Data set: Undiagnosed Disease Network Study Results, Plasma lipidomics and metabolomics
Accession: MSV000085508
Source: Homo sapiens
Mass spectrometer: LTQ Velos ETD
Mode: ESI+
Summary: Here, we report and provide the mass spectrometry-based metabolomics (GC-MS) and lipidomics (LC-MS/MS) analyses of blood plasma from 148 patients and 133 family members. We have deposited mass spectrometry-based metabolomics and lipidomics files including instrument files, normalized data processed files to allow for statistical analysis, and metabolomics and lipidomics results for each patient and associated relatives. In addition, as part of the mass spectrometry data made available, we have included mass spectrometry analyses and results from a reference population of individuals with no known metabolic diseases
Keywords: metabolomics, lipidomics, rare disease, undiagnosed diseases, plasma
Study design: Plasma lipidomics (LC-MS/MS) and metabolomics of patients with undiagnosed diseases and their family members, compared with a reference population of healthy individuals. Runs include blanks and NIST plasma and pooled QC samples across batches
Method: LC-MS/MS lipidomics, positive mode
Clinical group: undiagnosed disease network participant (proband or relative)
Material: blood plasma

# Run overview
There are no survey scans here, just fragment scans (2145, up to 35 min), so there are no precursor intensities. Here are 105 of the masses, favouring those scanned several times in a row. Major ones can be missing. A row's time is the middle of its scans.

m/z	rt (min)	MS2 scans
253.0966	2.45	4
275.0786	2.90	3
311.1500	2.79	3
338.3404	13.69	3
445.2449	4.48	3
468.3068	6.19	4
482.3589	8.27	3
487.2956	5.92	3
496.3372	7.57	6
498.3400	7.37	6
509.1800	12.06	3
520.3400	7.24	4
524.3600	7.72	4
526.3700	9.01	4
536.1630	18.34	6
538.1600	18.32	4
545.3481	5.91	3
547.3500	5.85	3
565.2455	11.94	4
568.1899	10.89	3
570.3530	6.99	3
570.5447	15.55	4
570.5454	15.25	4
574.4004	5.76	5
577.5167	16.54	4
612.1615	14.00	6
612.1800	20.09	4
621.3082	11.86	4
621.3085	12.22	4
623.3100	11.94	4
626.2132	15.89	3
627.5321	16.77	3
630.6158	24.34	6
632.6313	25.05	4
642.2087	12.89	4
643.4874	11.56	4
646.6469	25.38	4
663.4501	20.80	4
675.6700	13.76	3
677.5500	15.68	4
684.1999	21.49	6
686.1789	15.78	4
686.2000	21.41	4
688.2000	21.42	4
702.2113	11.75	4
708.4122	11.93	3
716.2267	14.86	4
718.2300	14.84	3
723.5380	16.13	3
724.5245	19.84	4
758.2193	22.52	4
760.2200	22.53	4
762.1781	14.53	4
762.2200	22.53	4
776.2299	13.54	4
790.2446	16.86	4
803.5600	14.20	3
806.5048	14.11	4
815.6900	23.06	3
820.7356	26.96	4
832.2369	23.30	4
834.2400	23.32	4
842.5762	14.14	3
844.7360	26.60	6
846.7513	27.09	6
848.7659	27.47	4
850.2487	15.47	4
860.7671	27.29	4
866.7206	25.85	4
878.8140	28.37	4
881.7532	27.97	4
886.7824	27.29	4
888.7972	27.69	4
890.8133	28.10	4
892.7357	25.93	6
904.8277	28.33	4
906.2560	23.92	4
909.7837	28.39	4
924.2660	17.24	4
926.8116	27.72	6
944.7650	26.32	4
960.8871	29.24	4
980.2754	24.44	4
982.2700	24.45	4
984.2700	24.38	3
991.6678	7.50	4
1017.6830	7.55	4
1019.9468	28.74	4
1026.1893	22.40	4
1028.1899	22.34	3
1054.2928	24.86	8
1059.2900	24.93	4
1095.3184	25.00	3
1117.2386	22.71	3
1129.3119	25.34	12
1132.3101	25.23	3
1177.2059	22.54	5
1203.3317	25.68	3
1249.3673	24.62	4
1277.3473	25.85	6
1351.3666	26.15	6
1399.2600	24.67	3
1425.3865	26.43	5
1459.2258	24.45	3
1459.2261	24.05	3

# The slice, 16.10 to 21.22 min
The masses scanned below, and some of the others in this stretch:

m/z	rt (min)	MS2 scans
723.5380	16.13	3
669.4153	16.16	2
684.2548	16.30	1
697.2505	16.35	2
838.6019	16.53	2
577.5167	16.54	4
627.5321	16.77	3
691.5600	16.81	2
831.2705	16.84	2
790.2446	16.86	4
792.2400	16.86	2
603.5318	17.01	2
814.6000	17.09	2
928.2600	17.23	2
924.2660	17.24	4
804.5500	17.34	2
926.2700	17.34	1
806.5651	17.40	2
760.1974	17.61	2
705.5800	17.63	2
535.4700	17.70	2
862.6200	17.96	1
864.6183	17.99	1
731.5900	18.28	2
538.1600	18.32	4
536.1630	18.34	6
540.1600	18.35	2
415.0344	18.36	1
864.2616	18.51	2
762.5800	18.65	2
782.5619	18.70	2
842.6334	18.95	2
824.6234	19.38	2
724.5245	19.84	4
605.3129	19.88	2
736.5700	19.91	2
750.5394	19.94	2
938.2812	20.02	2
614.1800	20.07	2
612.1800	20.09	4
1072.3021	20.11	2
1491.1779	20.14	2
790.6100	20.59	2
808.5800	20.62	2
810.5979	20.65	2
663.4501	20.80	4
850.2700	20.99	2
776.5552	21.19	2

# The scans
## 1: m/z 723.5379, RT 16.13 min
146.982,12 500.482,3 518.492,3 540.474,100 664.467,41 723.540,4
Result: A weak lead: SM 34:2;O2, C39H77N2O6P, [M+Na]+.
Annotated peaks:
  146.982 C2H5NaO4P+
  664.467 C36H68NNaO6P+ (C3H9N lost)
  723.540 C39H77N2NaO6P+ precursor

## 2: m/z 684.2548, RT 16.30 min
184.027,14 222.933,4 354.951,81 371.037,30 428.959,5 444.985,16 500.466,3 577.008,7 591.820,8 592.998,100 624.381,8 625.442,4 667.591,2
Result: Likely siloxane background ion. A better scan would help confirm this.

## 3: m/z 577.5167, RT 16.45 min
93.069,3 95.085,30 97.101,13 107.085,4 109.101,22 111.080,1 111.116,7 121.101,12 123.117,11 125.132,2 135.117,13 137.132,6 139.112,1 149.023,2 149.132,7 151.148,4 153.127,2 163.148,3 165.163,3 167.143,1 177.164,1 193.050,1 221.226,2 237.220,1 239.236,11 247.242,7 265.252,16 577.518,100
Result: The ion is C37H69O4+. Class: Glycerolipids.
Annotated peaks:
  93.069 C7H9+
  95.085 C7H11+
  97.101 C7H13+
  107.085 C8H11+
  109.101 C8H13+
  111.116 C8H15+
  121.101 C9H13+
  123.117 C9H15+
  125.132 C9H17+
  135.117 C10H15+
  137.132 C10H17+
  149.132 C11H17+
  151.148 C11H19+
  153.127 C10H17O+
  163.148 C12H19+
  165.163 C12H21+
  221.226 C16H29+
  237.220 C16H29O+
  239.236 C16H31O+
  247.242 C18H31+
  265.252 C18H33O+
  577.518 C37H69O4+ precursor

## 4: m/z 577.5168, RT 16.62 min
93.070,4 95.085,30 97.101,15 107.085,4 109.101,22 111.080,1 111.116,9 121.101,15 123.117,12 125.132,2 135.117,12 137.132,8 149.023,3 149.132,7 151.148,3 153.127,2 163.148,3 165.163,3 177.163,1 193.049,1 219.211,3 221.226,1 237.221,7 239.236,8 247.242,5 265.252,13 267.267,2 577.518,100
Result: The ion is C37H69O4+. Class: Glycerolipids.
Annotated peaks:
  93.070 C7H9+
  95.085 C7H11+
  97.101 C7H13+
  107.085 C8H11+
  109.101 C8H13+
  111.116 C8H15+
  121.101 C9H13+
  123.117 C9H15+
  125.132 C9H17+
  135.117 C10H15+
  137.132 C10H17+
  149.132 C11H17+
  151.148 C11H19+
  153.127 C10H17O+
  163.148 C12H19+
  165.163 C12H21+
  177.163 C13H21+
  219.211 C16H27+
  221.226 C16H29+
  237.221 C16H29O+
  239.236 C16H31O+
  247.242 C18H31+
  265.252 C18H33O+
  267.267 C18H35O+
  577.518 C37H69O4+ precursor

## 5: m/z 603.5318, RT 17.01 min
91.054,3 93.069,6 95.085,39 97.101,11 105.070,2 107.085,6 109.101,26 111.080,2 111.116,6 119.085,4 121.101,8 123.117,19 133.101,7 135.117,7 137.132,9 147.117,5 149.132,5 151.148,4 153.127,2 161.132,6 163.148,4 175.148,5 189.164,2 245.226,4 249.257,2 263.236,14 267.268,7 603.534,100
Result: Ion C39H71O4+, likely [M+H-H2O]+ of C39H72O5; structure open. Class: Glycerolipids.
Annotated peaks:
  91.054 C7H7+
  93.069 C7H9+
  95.085 C7H11+
  97.101 C7H13+
  105.070 C8H9+
  107.085 C8H11+
  109.101 C8H13+
  111.116 C8H15+
  119.085 C9H11+
  121.101 C9H13+
  123.117 C9H15+
  133.101 C10H13+
  135.117 C10H15+
  137.132 C10H17+
  147.117 C11H15+
  149.132 C11H17+
  151.148 C11H19+
  153.127 C10H17O+
  161.132 C12H17+
  163.148 C12H19+
  175.148 C13H19+
  189.164 C14H21+
  245.226 C18H29+
  249.257 C18H33+
  263.236 C18H31O+
  267.268 C18H35O+
  603.534 C39H71O4+ precursor

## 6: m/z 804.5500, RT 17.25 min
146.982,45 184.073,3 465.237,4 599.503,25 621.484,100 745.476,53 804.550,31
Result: Ion C44H80NNaO8P+, likely [M+Na]+ of C44H80NO8P; structure open. Class: Glycerophospholipids.
Annotated peaks:
  146.982 C2H5NaO4P+
  745.476 C41H71NaO8P+ (C3H9N lost)
  804.550 C44H80NNaO8P+ precursor

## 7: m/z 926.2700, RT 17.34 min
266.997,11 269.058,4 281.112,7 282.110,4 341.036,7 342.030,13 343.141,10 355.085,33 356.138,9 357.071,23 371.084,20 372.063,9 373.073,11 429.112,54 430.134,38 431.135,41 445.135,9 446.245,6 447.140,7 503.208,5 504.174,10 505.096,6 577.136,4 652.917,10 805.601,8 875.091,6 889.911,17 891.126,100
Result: Likely siloxane background ion. A better scan would help confirm this.

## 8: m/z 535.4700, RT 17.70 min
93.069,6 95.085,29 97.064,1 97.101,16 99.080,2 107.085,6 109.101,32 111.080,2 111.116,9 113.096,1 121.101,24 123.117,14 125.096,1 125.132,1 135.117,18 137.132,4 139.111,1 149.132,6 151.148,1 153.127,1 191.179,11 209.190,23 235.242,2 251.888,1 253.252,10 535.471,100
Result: The ion is C34H63O4+.
Annotated peaks:
  93.069 C7H9+
  95.085 C7H11+
  97.064 C6H9O+
  97.101 C7H13+
  99.080 C6H11O+
  107.085 C8H11+
  109.101 C8H13+
  111.080 C7H11O+
  111.116 C8H15+
  121.101 C9H13+
  123.117 C9H15+
  135.117 C10H15+
  137.132 C10H17+
  139.111 C9H15O+
  149.132 C11H17+
  151.148 C11H19+
  153.127 C10H17O+
  191.179 C14H23+
  209.190 C14H25O+
  235.242 C17H31+
  253.252 C17H33O+
  535.471 C34H63O4+ precursor

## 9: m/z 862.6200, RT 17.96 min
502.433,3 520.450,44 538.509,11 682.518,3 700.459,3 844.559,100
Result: The ion is C46H88NO13+. A better scan would help confirm this. Some main peaks are unassigned, so the spectrum may be mixed.

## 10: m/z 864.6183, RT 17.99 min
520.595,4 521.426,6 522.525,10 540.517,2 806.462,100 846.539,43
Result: Tentative composition C46H88NO13+. The selected precursor is its M+2 isotope peak.

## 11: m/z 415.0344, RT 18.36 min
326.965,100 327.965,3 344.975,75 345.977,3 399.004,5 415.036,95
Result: Likely inorganic or metal-containing ion.

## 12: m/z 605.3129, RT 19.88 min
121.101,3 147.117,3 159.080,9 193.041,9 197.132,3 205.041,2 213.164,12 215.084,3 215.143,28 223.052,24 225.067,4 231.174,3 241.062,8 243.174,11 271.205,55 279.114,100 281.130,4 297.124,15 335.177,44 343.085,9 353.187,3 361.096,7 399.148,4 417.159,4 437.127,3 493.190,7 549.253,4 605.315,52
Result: C33H50O6P2, seen as [M+H]+. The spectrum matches Bis (2,4-di-tert-butylphenyl) pentaerythritol diphosphite, CC(C)(C)c1ccc(OP2OCC3(CO2)COP(Oc2ccc(C(C)(C)C)cc2C(C)(C)C)OC3)c(C(C)(C)C)c1 (MSI level 2).
Annotated peaks:
  159.080 C11H11O+
  213.164 C16H21+
  215.143 C15H19O+
  223.052 C11H12O3P+
  243.174 C17H23O+
  271.205 C19H27O+
  279.114 C15H20O3P+
  335.177 C19H28O3P+
  605.315 C33H51O6P2+ precursor

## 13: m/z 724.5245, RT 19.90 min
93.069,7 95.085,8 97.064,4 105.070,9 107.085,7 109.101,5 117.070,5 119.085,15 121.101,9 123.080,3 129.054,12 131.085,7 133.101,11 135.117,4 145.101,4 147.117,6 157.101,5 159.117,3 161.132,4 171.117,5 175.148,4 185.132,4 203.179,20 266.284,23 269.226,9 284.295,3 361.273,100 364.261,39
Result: The ion is C41H75NO7P+. Class: Glycerophospholipids.
Annotated peaks:
  93.069 C7H9+
  95.085 C7H11+
  105.070 C8H9+
  107.085 C8H11+
  109.101 C8H13+
  117.070 C9H9+
  119.085 C9H11+
  121.101 C9H13+
  129.054 C6H9O3+
  131.085 C10H11+
  133.101 C10H13+
  135.117 C10H15+
  145.101 C11H13+
  147.117 C11H15+
  157.101 C12H13+
  161.132 C12H17+
  171.117 C13H15+
  203.179 C15H23+
  266.284 C18H36N+
  269.226 C20H29+
  361.273 C23H37O3+
  364.261 C18H39NO4P+

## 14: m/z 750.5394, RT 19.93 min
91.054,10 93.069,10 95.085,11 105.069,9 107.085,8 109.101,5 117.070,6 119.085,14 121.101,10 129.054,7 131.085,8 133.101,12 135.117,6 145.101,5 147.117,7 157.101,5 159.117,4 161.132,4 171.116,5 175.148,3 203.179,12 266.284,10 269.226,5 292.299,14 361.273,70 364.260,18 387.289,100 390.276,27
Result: The ion is C43H77NO7P+. Class: Glycerophospholipids.
Annotated peaks:
  91.054 C7H7+
  93.069 C7H9+
  95.085 C7H11+
  105.069 C8H9+
  107.085 C8H11+
  109.101 C8H13+
  117.070 C9H9+
  119.085 C9H11+
  121.101 C9H13+
  129.054 C6H9O3+
  131.085 C10H11+
  133.101 C10H13+
  135.117 C10H15+
  145.101 C11H13+
  147.117 C11H15+
  157.101 C12H13+
  161.132 C12H17+
  171.116 C13H15+
  203.179 C15H23+
  266.284 C18H36N+
  269.226 C20H29+
  292.299 C20H38N+
  361.273 C23H37O3+
  364.260 C18H39NO4P+
  387.289 C25H39O3+

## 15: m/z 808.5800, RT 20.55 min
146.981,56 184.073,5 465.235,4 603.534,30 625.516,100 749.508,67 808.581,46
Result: Tentative composition C44H84NNaO8P+.
Annotated peaks:
  146.981 C2H5NaO4P+
  749.508 C41H75NaO8P+ (C3H9N lost)
  808.581 C44H84NNaO8P+ precursor

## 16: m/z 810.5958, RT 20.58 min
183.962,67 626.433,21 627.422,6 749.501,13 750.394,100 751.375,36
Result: Tentative composition C46H85NO8P+. Some main peaks are unassigned, so the spectrum may be mixed.

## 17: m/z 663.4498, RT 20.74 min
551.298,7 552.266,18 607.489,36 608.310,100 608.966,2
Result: The ion is C42H64O4P+. A better scan would help confirm this. Some main peaks are unassigned, so the spectrum may be mixed.

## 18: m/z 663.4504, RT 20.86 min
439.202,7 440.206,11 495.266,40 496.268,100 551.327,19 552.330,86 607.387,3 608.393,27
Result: [M+H]+ of C42H63O4P, probably Tris(2,4-di-tert-butylphenyl)phosphate, CC(C)(C)c1ccc(OP(=O)(Oc2ccc(C(C)(C)C)cc2C(C)(C)C)Oc2ccc(C(C)(C)C)cc2C(C)(C)C)c(C(C)(C)C)c1. Some main peaks are unassigned, so the spectrum may be mixed.

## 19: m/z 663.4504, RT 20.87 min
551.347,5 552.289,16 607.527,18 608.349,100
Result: The ion is C42H64O4P+. A better scan would help confirm this. Some main peaks are unassigned, so the spectrum may be mixed.

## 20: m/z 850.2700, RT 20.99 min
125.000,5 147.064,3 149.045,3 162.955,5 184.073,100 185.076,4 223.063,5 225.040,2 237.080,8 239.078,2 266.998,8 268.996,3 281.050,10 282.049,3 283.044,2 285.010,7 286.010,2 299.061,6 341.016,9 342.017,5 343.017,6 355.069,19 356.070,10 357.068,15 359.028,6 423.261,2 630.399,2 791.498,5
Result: Likely siloxane background ion.

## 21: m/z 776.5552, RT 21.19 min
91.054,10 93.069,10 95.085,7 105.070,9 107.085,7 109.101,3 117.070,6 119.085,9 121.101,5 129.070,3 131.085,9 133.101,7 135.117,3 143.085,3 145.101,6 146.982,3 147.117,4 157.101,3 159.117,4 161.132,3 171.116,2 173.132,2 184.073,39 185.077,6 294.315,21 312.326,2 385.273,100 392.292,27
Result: The ion is C45H79NO7P+. Class: Glycerophospholipids.
Annotated peaks:
  91.054 C7H7+
  93.069 C7H9+
  95.085 C7H11+
  105.070 C8H9+
  107.085 C8H11+
  117.070 C9H9+
  119.085 C9H11+
  121.101 C9H13+
  131.085 C10H11+
  133.101 C10H13+
  145.101 C11H13+
  147.117 C11H15+
  159.117 C12H15+
  184.073 C5H15NO4P+
  294.315 C20H40N+
  385.273 C25H37O3+
  392.292 C20H43NO4P+

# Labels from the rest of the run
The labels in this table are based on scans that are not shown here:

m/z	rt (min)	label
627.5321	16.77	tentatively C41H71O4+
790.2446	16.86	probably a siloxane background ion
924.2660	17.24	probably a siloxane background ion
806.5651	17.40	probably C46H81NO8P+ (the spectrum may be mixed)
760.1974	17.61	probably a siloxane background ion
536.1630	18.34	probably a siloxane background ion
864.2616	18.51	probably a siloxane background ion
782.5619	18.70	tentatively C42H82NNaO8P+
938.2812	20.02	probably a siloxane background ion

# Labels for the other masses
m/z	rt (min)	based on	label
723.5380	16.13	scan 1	tentatively SM 34:2;O2, C39H77N2O6P [M+Na]+
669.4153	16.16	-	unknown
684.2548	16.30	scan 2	probably a siloxane background ion
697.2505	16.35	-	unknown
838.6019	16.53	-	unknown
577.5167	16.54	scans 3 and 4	C37H69O4+
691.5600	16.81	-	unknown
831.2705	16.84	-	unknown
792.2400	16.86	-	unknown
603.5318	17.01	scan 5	probably C39H72O5 [M+H-H2O]+
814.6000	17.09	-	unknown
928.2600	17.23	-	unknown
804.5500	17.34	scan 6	probably C44H80NO8P [M+Na]+
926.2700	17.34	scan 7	probably a siloxane background ion
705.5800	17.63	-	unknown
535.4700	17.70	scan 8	C34H63O4+
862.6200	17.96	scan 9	probably C46H88NO13+ (the spectrum may be mixed)
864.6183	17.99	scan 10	perhaps an isotope peak of C46H88NO13+
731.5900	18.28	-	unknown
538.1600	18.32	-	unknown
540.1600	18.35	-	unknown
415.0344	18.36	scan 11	probably an inorganic or metal-containing ion
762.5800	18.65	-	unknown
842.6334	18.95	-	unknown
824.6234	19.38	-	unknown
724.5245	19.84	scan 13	C41H75NO7P+
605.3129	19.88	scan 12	putatively Bis (2,4-di-tert-butylphenyl) pentaerythritol diphosphite, C33H50O6P2 [M+H]+, usually a lab contaminant
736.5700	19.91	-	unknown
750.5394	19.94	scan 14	C43H77NO7P+
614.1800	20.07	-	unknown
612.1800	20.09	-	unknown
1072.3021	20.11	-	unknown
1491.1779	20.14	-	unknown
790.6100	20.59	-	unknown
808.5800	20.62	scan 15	tentatively C44H84NNaO8P+
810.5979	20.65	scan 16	tentatively C46H85NO8P+ (the spectrum may be mixed)
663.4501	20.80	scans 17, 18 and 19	likely Tris(2,4-di-tert-butylphenyl)phosphate, C42H63O4P [M+H]+ (the spectrum may be mixed), usually a lab contaminant
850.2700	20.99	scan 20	probably a siloxane background ion
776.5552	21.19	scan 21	C45H79NO7P+